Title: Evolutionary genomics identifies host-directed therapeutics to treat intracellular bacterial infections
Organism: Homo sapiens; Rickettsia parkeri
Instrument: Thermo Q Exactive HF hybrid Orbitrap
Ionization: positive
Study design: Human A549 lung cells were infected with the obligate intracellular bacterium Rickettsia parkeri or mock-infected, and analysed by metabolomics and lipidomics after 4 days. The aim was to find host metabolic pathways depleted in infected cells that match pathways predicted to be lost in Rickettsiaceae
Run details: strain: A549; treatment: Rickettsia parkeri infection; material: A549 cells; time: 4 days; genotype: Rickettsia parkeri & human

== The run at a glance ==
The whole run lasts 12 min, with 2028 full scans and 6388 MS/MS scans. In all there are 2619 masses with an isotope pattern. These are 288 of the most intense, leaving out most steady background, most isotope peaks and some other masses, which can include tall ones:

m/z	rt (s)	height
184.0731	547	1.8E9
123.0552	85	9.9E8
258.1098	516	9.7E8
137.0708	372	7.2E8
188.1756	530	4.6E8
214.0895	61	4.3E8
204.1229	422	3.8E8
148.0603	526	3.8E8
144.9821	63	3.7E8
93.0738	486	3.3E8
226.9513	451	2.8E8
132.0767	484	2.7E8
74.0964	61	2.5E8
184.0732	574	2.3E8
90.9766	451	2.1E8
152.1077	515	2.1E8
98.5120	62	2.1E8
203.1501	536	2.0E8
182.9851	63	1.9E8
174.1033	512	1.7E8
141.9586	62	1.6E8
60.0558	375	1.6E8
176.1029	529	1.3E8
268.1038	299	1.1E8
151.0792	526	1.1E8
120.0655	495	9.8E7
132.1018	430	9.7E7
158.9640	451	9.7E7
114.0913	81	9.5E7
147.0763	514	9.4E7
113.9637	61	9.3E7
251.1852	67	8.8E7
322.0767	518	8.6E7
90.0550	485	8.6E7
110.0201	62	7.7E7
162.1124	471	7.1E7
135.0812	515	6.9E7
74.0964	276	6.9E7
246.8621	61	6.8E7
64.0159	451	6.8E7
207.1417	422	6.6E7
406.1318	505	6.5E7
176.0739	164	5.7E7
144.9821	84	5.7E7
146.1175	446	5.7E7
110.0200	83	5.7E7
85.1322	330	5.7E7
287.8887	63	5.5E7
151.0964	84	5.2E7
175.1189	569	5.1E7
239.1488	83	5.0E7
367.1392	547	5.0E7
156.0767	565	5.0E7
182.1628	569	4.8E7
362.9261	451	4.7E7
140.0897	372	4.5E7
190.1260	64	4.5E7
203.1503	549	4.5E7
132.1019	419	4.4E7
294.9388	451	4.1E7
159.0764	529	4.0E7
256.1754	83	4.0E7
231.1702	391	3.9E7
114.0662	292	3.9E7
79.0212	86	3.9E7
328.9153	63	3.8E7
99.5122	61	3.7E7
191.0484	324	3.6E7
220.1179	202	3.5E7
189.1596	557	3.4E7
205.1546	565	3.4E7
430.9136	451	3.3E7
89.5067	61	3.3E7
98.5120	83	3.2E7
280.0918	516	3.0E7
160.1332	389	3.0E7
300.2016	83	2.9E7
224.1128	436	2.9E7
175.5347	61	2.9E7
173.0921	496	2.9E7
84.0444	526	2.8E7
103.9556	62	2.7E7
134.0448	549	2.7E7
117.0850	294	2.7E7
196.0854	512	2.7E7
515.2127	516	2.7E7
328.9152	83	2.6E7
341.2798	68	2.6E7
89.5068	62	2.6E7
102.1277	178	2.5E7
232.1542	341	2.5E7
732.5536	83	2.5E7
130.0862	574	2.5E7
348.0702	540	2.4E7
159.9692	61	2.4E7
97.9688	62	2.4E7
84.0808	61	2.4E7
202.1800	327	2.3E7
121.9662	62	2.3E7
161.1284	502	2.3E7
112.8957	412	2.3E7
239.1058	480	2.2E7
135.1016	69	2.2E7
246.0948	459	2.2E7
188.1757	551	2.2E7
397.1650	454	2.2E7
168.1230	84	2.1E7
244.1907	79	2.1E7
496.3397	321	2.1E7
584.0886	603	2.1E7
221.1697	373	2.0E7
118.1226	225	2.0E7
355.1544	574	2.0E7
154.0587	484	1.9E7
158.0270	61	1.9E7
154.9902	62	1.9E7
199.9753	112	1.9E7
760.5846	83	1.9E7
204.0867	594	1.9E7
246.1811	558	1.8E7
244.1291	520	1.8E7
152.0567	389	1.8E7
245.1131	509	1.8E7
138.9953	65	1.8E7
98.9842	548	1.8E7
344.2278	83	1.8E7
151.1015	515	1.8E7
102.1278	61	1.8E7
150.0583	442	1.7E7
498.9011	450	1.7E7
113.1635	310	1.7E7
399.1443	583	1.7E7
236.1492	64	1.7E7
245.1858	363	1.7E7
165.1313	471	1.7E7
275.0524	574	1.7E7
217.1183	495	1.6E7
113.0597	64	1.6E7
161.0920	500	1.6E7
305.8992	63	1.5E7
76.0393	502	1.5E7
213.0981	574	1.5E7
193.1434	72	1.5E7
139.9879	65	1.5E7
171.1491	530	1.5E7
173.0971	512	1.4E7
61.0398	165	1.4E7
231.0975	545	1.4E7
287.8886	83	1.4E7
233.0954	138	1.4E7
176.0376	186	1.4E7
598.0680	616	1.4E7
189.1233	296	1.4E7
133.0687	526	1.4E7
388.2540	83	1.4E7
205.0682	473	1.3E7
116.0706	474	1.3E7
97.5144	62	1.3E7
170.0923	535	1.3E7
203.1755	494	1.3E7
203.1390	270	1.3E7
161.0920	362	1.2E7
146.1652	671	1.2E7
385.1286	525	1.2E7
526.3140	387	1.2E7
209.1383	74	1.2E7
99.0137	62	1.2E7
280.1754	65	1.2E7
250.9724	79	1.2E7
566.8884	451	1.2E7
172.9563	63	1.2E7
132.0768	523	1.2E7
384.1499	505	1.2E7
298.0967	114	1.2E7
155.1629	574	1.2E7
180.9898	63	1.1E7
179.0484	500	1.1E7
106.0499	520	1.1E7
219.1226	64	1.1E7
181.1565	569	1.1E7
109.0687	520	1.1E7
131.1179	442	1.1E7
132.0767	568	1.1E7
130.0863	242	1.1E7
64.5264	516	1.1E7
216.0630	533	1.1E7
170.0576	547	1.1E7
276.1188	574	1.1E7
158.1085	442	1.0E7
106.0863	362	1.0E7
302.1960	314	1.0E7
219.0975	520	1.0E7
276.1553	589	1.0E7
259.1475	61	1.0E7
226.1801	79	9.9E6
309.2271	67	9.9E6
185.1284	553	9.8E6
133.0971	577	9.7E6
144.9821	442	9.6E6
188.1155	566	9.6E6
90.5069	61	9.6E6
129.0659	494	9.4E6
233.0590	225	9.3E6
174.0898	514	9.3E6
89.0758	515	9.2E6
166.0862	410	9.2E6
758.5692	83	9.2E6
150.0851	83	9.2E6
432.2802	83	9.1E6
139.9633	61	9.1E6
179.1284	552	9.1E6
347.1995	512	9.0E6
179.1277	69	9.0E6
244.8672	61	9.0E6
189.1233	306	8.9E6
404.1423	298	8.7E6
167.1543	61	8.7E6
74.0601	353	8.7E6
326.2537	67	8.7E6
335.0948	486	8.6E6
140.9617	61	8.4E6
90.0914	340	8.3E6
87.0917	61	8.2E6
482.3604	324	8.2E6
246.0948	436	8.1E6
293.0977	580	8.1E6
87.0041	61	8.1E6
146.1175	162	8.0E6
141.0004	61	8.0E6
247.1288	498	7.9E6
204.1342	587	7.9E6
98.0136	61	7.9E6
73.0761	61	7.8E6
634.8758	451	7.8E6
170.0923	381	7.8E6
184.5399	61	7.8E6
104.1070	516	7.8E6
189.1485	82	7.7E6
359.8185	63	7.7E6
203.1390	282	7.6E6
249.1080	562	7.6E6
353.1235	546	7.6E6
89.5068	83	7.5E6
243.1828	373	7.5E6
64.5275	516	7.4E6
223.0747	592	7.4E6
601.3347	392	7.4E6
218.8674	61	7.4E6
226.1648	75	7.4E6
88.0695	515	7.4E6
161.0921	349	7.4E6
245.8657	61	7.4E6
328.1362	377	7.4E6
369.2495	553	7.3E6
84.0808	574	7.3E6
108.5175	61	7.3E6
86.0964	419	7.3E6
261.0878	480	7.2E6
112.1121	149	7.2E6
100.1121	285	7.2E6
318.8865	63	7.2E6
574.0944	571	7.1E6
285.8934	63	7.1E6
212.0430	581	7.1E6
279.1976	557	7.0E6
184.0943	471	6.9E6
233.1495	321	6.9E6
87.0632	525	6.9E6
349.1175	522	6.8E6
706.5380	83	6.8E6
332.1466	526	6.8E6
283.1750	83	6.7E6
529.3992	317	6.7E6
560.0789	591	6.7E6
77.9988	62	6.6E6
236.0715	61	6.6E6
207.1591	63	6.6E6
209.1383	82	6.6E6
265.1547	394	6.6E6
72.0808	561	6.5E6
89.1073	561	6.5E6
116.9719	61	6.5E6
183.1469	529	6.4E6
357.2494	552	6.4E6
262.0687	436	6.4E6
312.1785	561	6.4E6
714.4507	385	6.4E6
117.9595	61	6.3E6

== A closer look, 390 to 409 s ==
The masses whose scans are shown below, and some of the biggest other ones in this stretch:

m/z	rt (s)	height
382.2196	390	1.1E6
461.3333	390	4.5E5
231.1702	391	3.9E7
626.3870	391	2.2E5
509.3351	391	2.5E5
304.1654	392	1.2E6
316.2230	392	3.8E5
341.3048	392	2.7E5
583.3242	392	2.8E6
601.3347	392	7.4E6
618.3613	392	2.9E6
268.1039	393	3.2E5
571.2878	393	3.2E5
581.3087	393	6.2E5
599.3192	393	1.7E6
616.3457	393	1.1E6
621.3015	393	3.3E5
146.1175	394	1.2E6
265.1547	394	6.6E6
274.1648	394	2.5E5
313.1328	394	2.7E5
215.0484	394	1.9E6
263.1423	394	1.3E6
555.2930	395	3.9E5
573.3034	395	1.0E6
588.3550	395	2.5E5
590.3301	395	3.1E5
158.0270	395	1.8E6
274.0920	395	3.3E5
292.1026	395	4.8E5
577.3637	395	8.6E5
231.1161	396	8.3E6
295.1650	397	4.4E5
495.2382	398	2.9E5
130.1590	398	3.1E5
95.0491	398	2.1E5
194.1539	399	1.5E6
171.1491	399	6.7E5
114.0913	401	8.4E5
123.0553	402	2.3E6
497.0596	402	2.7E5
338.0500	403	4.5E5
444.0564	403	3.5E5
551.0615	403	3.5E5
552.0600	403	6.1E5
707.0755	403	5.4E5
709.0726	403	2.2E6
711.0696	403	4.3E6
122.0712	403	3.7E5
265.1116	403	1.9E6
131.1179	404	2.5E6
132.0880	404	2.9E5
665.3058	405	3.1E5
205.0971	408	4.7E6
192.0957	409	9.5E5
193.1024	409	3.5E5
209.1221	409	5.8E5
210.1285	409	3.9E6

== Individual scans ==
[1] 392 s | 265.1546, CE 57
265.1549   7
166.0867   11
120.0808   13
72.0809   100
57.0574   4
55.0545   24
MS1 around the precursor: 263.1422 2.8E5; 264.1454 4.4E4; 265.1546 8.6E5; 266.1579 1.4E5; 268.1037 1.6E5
Level 2: Valylphenylalanine | C14H20N2O3 | [M+H]+ | CC(C)C(N)C(=O)NC(Cc1ccccc1)C(=O)O. Compound class: Organic acids and derivatives > Carboxylic acids and derivatives.
Peak assignments: 265.1549 C14H21N2O3+ (precursor); 166.0867 C9H12NO2+ (C5H9NO lost); 120.0808 C8H10N+ phenylalanine immonium; 72.0809 C4H10N+ valine immonium; 55.0545 C4H7+

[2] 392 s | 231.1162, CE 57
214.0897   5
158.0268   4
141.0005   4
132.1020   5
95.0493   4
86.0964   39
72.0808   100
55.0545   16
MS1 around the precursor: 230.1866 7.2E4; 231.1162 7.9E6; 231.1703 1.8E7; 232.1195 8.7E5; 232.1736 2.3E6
Ion formula C10H19N2O2S+; adduct and structure open.
Peak assignments: 214.0897 C10H16NO2S+ (NH3 lost); 132.1020 C6H14NO2+ (C4H5NS lost); 86.0964 C5H12N+ (C5H7NO2S lost); 72.0808 C4H10N+ (C6H9NO2S lost); 55.0545 C4H7+ (C6H12N2O2S lost)

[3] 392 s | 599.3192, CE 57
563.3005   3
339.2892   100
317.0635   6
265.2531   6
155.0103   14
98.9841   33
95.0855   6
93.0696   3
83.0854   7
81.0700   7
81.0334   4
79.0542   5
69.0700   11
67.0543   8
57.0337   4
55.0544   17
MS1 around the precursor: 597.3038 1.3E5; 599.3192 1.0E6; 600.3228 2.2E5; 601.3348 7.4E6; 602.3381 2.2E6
[M+H]+ of LPI 18:1, C27H51O12P.
Peak assignments: 339.2892 C21H39O3+; 317.0635 C9H18O10P+; 265.2531 C18H33O+; 155.0103 C3H8O5P+; 98.9841 H4O4P+; 95.0855 C7H11+; 83.0854 C6H11+; 81.0700 C6H9+; 81.0334 C5H5O+; 79.0542 C6H7+; 69.0700 C5H9+; 67.0543 C5H7+; 55.0544 C4H7+

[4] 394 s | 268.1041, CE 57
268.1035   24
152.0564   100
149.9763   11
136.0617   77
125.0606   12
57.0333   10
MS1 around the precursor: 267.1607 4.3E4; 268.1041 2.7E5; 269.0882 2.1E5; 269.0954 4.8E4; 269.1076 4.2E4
Ion C10H14N5O4+, likely [M+H]+ of C10H13N5O4; structure open.
Peak assignments: 268.1035 C10H14N5O4+ (precursor); 152.0564 C5H6N5O+ (C5H8O3 lost); 136.0617 C5H6N5+ (C5H8O4 lost); 125.0606 C7H9O2+ (C3H5N5O2 lost); 57.0333 C3H5O+
Possible structures for C10H13N5O4 [M+H]+ (probability): Adenosine, Nc1ncnc2c1ncn2C1OC(CO)C(O)C1O 32%; Nc1nc(=O)c2ncn(C3OC(CO)CC3O)c2[nH]1 4%; not listed 64%

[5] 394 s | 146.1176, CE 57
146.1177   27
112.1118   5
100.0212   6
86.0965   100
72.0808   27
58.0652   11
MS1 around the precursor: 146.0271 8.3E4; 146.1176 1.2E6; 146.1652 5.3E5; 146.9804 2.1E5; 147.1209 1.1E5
Ion formula C7H16NO2+; adduct and structure open. Class: Carboxylic acids and derivatives.
Peak assignments: 146.1177 C7H16NO2+ (precursor); 86.0965 C5H12N+ (C2H4O2 lost); 72.0808 C4H10N+ (C3H6O2 lost); 58.0652 C3H8N+ (C4H8O2 lost)

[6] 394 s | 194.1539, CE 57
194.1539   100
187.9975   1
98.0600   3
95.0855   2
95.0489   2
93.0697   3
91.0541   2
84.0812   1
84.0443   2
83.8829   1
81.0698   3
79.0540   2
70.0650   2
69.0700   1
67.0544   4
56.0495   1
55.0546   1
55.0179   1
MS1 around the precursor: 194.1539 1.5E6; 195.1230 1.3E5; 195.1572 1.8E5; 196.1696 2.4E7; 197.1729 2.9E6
Ion C12H20NO+, likely [M+H]+ of C12H19NO; structure open.
Peak assignments: 194.1539 C12H20NO+ (precursor); 98.0600 C5H8NO+ (C7H12 lost); 95.0855 C7H11+ (C5H9NO lost); 95.0489 C6H7O+ (C6H13N lost); 93.0697 C7H9+ (C5H11NO lost); 91.0541 C7H7+ (C5H13NO lost); 84.0812 C5H10N+ (C7H10O lost); 84.0443 C4H6NO+ (C8H14 lost); 81.0698 C6H9+ (C6H11NO lost); 79.0540 C6H7+ (C6H13NO lost); 70.0650 C4H8N+ (C8H12O lost); 69.0700 C5H9+ (C7H11NO lost); 67.0544 C5H7+ (C7H13NO lost); 56.0495 C3H6N+ (C9H14O lost); 55.0546 C4H7+ (C8H13NO lost); 55.0179 C3H3O+ (C9H17N lost)
Possible structures for C12H19NO [M+H]+ (probability): 1-azatricyclo[7.3.1.05,13]tridecan-2-one, O=C1CCC2CCCC3CCCN1C32 15%; 4-methyl-9-azatricyclo[7.3.0.03,5]dodecan-8-one, CC1C2CCC(=O)N3CCCC3CC12 6%; C=CCC1CCCC(=O)N2CCCC12 5%; not listed 74%

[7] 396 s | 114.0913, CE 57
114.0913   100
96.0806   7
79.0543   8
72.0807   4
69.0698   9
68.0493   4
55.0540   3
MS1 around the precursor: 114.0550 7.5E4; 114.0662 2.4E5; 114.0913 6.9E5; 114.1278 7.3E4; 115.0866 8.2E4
Ion formula C6H12NO+; adduct and structure open.
Peak assignments: 114.0913 C6H12NO+ (precursor); 96.0806 C6H10N+ (H2O lost); 79.0543 C6H7+ (H2O + NH3 lost); 72.0807 C4H10N+ (C2H2O lost); 69.0698 C5H9+ (CH3NO lost); 68.0493 C4H6N+ (C2H6O lost); 55.0540 C4H7+ (C2H5NO lost)

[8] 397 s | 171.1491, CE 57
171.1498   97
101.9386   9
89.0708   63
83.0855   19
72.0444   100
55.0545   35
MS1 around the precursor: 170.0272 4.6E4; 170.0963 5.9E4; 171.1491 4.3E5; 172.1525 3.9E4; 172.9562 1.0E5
Ion C9H19N2O+, likely [M+H]+ of C9H18N2O; structure open.
Peak assignments: 171.1498 C9H19N2O+ (precursor); 89.0708 C3H9N2O+ (C6H10 lost); 83.0855 C6H11+ (C3H8N2O lost); 72.0444 C3H6NO+ (C6H13N lost); 55.0545 C4H7+ (C5H12N2O lost)
Possible structures for C9H18N2O [M+H]+ (probability): 3-Cyclohexyl-1,1-dimethylurea, CN(C)C(=O)NC1CCCCC1 26%; not listed 74%

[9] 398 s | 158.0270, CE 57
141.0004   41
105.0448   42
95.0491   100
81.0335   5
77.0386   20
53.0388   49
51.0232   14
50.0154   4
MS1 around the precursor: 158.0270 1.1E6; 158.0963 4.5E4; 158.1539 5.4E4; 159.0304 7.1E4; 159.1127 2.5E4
Level 2: Benzenesulfonamide | C6H7NO2S | [M+H]+ | S(=N)(=O)(O)c1ccccc1.
Peak assignments: 141.0004 C6H5O2S+ (NH3 lost); 95.0491 C6H7O+ (HNOS lost); 81.0335 C5H5O+ (CH3NOS lost); 77.0386 C6H5+ phenyl; 53.0388 C4H5+ (C2H3NO2S lost); 51.0232 C4H3+ (C2H5NO2S lost)

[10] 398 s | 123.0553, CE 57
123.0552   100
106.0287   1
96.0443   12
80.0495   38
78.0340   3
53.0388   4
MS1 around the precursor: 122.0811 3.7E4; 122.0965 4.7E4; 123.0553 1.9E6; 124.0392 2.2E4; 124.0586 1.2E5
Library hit: Nicotinamide; C6H6N2O; [M+H]+; NC(=O)c1cccnc1. (Organoheterocyclic compounds / Pyridines and derivatives).
Peak assignments: 123.0552 C6H7N2O+ (precursor); 106.0287 C6H4NO+ (NH3 lost); 96.0443 C5H6NO+ (HCN lost); 80.0495 C5H6N+ (HNCO lost); 78.0340 C5H4N+ (CH3NO lost); 53.0388 C4H5+ (C2H2N2O lost)

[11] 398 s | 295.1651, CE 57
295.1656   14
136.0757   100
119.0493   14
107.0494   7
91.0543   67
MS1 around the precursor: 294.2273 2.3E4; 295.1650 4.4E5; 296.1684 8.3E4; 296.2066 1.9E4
H-Tyr-Leu-OH, CC(C)CC(NC(=O)C(N)Cc1ccc(O)cc1)C(=O)O or a close isomer (C15H22N2O4, [M+H]+). Class: Carboxylic acids and derivatives.
Peak assignments: 295.1656 C15H23N2O4+ (precursor); 136.0757 C8H10NO+ (C7H13NO3 lost); 119.0493 C8H7O+ (C7H16N2O3 lost); 107.0494 C7H7O+ (C8H16N2O3 lost); 91.0543 C7H7+
Possible structures for C15H22N2O4 [M+H]+ (probability): H-Tyr-Leu-OH, CC(C)CC(NC(=O)C(N)Cc1ccc(O)cc1)C(=O)O 40%; H-Tyr-Ile-OH, CCC(C)C(NC(=O)C(N)Cc1ccc(O)cc1)C(=O)O 9%; not listed 51%

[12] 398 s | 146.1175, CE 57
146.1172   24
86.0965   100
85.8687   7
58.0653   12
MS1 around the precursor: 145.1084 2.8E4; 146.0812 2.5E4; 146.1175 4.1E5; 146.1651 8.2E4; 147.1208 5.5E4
Ion formula C7H16NO2+; adduct and structure open. Class: Carboxylic acids and derivatives.
Peak assignments: 146.1172 C7H16NO2+ (precursor); 86.0965 C5H12N+ (C2H4O2 lost); 58.0653 C3H8N+ (C4H8O2 lost)

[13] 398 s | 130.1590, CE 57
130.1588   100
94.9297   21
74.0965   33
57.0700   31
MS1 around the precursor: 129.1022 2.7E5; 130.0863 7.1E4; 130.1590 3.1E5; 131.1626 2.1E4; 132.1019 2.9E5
Ion formula C8H20N+; adduct and structure open. Class: Organonitrogen compounds.
Peak assignments: 130.1588 C8H20N+ (precursor); 74.0965 C4H12N+ (C4H8 lost); 57.0700 C4H9+ (C4H11N lost)

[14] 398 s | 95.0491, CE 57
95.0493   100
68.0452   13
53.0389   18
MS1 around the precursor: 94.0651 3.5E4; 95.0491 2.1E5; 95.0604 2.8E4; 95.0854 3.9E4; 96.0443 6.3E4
Ion formula C6H7O+; adduct and structure open. Possibly formed in the source.
Peak assignments: 95.0493 C6H7O+ (precursor); 53.0389 C4H5+ (C2H2O lost)

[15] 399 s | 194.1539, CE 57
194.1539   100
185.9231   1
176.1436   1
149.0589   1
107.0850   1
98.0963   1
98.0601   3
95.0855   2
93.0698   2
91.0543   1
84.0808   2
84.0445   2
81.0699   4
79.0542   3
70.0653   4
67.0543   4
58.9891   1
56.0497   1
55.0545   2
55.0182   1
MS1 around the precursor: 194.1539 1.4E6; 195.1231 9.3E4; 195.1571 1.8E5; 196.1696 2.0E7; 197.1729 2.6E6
Ion C12H20NO+, likely [M+H]+ of C12H19NO; structure open.
Peak assignments: 194.1539 C12H20NO+ (precursor); 176.1436 C12H18N+ (H2O lost); 107.0850 C8H11+ (C4H9NO lost); 98.0963 C6H12N+ (C6H8O lost); 98.0601 C5H8NO+ (C7H12 lost); 95.0855 C7H11+ (C5H9NO lost); 93.0698 C7H9+ (C5H11NO lost); 91.0543 C7H7+ (C5H13NO lost); 84.0808 C5H10N+ (C7H10O lost); 84.0445 C4H6NO+ (C8H14 lost); 81.0699 C6H9+ (C6H11NO lost); 79.0542 C6H7+ (C6H13NO lost); 70.0653 C4H8N+ (C8H12O lost); 67.0543 C5H7+ (C7H13NO lost); 56.0497 C3H6N+ (C9H14O lost); 55.0545 C4H7+ (C8H13NO lost); 55.0182 C3H3O+ (C9H17N lost)
Possible structures for C12H19NO [M+H]+ (probability): 1-azatricyclo[7.3.1.05,13]tridecan-2-one, O=C1CCC2CCCC3CCCN1C32 15%; 4-methyl-9-azatricyclo[7.3.0.03,5]dodecan-8-one, CC1C2CCC(=O)N3CCCC3CC12 6%; C=CCC1CCCC(=O)N2CCCC12 5%; not listed 74%

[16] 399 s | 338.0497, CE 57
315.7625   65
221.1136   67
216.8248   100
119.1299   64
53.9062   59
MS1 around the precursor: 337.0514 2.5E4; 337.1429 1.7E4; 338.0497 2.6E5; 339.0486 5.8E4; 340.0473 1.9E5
Reads as inorganic or metal-containing ion.

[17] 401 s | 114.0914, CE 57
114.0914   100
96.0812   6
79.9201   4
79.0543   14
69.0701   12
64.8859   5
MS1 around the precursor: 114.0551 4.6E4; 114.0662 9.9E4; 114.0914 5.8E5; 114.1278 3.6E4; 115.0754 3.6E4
Ion formula C6H12NO+; adduct and structure open.
Peak assignments: 114.0914 C6H12NO+ (precursor); 96.0812 C6H10N+ (H2O lost); 79.0543 C6H7+ (H2O + NH3 lost); 69.0701 C5H9+ (CH3NO lost)

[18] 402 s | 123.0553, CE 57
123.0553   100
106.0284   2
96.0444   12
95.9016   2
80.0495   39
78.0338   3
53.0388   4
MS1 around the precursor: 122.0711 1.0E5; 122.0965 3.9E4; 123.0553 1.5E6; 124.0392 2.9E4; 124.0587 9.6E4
Level 2: Nicotinamide | C6H6N2O | [M+H]+ | NC(=O)c1cccnc1. Class: Organoheterocyclic compounds / Pyridines and derivatives.
Peak assignments: 123.0553 C6H7N2O+ (precursor); 106.0284 C6H4NO+ (NH3 lost); 96.0444 C5H6NO+ (HCN lost); 80.0495 C5H6N+ (HNCO lost); 78.0338 C5H4N+ (CH3NO lost); 53.0388 C4H5+ (C2H2N2O lost)

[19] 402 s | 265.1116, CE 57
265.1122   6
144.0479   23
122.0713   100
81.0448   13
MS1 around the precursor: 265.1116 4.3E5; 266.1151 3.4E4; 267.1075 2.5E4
Ion formula C12H17N4OS+; adduct and structure open. Class: Diazines.
Peak assignments: 265.1122 C12H17N4OS+ (precursor); 144.0479 C6H10NOS+ (C6H7N3 lost); 122.0713 C6H8N3+ (C6H9NOS lost); 81.0448 C4H5N2+ (C8H12N2OS lost)

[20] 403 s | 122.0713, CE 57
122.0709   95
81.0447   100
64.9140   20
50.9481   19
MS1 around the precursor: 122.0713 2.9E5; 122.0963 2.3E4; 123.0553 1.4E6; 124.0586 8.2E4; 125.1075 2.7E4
Appears at about the same time as scan 19, whose fragments include this mass, so it may be a piece broken off in the ion source. Going by this scan only: Ion formula C6H8N3+; adduct and structure open.
Peak assignments: 122.0709 C6H8N3+ (precursor); 81.0447 C4H5N2+ (C2H3N lost)

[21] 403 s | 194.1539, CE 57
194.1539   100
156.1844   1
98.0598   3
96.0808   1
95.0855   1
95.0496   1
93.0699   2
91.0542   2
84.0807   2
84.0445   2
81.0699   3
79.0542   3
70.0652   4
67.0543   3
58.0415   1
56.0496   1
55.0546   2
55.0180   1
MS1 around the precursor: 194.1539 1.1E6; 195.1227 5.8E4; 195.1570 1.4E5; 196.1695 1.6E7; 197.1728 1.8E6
Ion C12H20NO+, likely [M+H]+ of C12H19NO; structure open.
Peak assignments: 194.1539 C12H20NO+ (precursor); 98.0598 C5H8NO+ (C7H12 lost); 96.0808 C6H10N+ (C6H10O lost); 95.0855 C7H11+ (C5H9NO lost); 95.0496 C6H7O+ (C6H13N lost); 93.0699 C7H9+ (C5H11NO lost); 91.0542 C7H7+ (C5H13NO lost); 84.0807 C5H10N+ (C7H10O lost); 84.0445 C4H6NO+ (C8H14 lost); 81.0699 C6H9+ (C6H11NO lost); 79.0542 C6H7+ (C6H13NO lost); 70.0652 C4H8N+ (C8H12O lost); 67.0543 C5H7+ (C7H13NO lost); 56.0496 C3H6N+ (C9H14O lost); 55.0546 C4H7+ (C8H13NO lost); 55.0180 C3H3O+ (C9H17N lost)
Possible structures for C12H19NO [M+H]+ (probability): 1-azatricyclo[7.3.1.05,13]tridecan-2-one, O=C1CCC2CCCC3CCCN1C32 15%; 4-methyl-9-azatricyclo[7.3.0.03,5]dodecan-8-one, CC1C2CCC(=O)N3CCCC3CC12 6%; C=CCC1CCCC(=O)N2CCCC12 5%; not listed 74%

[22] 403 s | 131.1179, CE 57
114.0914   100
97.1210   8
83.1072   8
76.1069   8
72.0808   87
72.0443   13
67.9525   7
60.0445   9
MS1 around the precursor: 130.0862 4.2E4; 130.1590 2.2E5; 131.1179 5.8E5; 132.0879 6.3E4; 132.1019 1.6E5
C6H14N2O, seen as [M+H]+; assigned to N-acetylputrescine, CC(=O)NCCCCN. Class: Carboximidic acids and derivatives.
Peak assignments: 114.0914 C6H12NO+ (NH3 lost); 72.0808 C4H10N+ (C2H5NO lost); 72.0443 C3H6NO+ (C3H9N lost); 60.0445 C2H6NO+ (C4H9N lost)
Possible structures for C6H14N2O [M+H]+ (probability): N-acetylputrescine, CC(=O)NCCCCN 99%; not listed 1%

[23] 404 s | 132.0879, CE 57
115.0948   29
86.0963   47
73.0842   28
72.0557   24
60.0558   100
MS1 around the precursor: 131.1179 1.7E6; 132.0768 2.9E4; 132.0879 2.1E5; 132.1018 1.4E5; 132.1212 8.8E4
Tentative composition C3H10N5O+. The spectrum may be mixed.

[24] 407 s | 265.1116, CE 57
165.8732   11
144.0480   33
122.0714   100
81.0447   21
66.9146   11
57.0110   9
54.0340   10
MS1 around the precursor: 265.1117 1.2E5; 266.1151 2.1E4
Ion formula C12H17N4OS+; adduct and structure open. Class: Diazines.
Peak assignments: 144.0480 C6H10NOS+ (C6H7N3 lost); 122.0714 C6H8N3+ (C6H9NOS lost); 81.0447 C4H5N2+ (C8H12N2OS lost); 54.0340 C3H4N+

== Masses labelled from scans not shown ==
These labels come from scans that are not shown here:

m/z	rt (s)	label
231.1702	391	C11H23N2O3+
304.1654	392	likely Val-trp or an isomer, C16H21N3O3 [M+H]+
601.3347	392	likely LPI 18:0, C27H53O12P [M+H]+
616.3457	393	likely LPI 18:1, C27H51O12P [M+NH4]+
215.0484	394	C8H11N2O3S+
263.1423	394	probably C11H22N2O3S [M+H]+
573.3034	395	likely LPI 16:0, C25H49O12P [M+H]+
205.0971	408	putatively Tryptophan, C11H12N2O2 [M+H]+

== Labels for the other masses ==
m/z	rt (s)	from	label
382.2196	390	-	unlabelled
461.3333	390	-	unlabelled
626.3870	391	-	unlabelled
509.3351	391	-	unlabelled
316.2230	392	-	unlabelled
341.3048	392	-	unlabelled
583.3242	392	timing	probably [M+H-H2O]+ of the molecule that gives 601.3347 (likely LPI 18:0)
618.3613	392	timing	probably [M+NH4]+ of the molecule that gives 601.3347 (likely LPI 18:0)
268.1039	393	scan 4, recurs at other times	probably C10H13N5O4 [M+H]+ (perhaps background, or a peak's tail)
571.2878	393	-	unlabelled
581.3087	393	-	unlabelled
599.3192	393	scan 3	LPI 18:1, C27H51O12P [M+H]+
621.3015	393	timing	probably [M+Na]+ of the molecule that gives 599.3192 (LPI 18:1)
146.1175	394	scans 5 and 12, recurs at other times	C7H16NO2+ (perhaps background, or a peak's tail)
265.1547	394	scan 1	putatively Valylphenylalanine, C14H20N2O3 [M+H]+
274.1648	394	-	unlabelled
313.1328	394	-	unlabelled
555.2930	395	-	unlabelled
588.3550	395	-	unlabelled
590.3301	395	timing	probably [M+NH4]+ of the molecule that gives 573.3034 (likely LPI 16:0)
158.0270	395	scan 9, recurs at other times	putatively Benzenesulfonamide, C6H7NO2S [M+H]+ (perhaps background, or a peak's tail)
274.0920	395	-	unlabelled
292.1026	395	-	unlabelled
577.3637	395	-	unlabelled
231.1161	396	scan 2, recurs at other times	C10H19N2O2S+ (perhaps background, or a peak's tail)
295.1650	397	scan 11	H-Tyr-Leu-OH or an isomer, C15H22N2O4 [M+H]+
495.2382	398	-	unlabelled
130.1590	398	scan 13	C8H20N+
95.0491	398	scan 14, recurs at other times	C6H7O+ (perhaps background, or a peak's tail)
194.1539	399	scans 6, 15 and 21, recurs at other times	probably C12H19NO [M+H]+ (perhaps background, or a peak's tail)
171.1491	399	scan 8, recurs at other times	probably C9H18N2O [M+H]+ (perhaps background, or a peak's tail)
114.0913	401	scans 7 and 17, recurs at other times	C6H12NO+ (perhaps background, or a peak's tail)
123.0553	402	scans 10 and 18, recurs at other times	putatively Nicotinamide, C6H6N2O [M+H]+ (perhaps background, or a peak's tail)
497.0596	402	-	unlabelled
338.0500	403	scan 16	probably an inorganic or metal-containing ion
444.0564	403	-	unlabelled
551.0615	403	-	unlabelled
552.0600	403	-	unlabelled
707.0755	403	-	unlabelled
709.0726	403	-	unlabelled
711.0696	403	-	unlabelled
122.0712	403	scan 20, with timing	C6H8N3+, probably an in-source fragment of the molecule that gives 265.1116 (C12H17N4OS+)
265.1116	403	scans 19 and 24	C12H17N4OS+
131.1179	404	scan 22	N-acetylputrescine, C6H14N2O [M+H]+
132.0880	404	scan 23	tentatively C3H10N5O+ (the spectrum may be mixed)
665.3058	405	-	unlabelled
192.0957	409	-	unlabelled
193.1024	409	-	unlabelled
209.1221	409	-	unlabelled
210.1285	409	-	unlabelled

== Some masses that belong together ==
- At 392 s, 3 masses probably come from one molecule, likely LPI 18:0 (C27H53O12P): 601.3347 [M+H]+, 618.3613 [M+NH4]+ and 583.3242 [M+H-H2O]+.
- At 393 s, 2 masses probably come from one molecule, LPI 18:1 (C27H51O12P): 599.3192 [M+H]+ and 621.3015 [M+Na]+.
- At 395 s, 2 masses probably come from one molecule, likely LPI 16:0 (C25H49O12P): 573.3034 [M+H]+ and 590.3301 [M+NH4]+.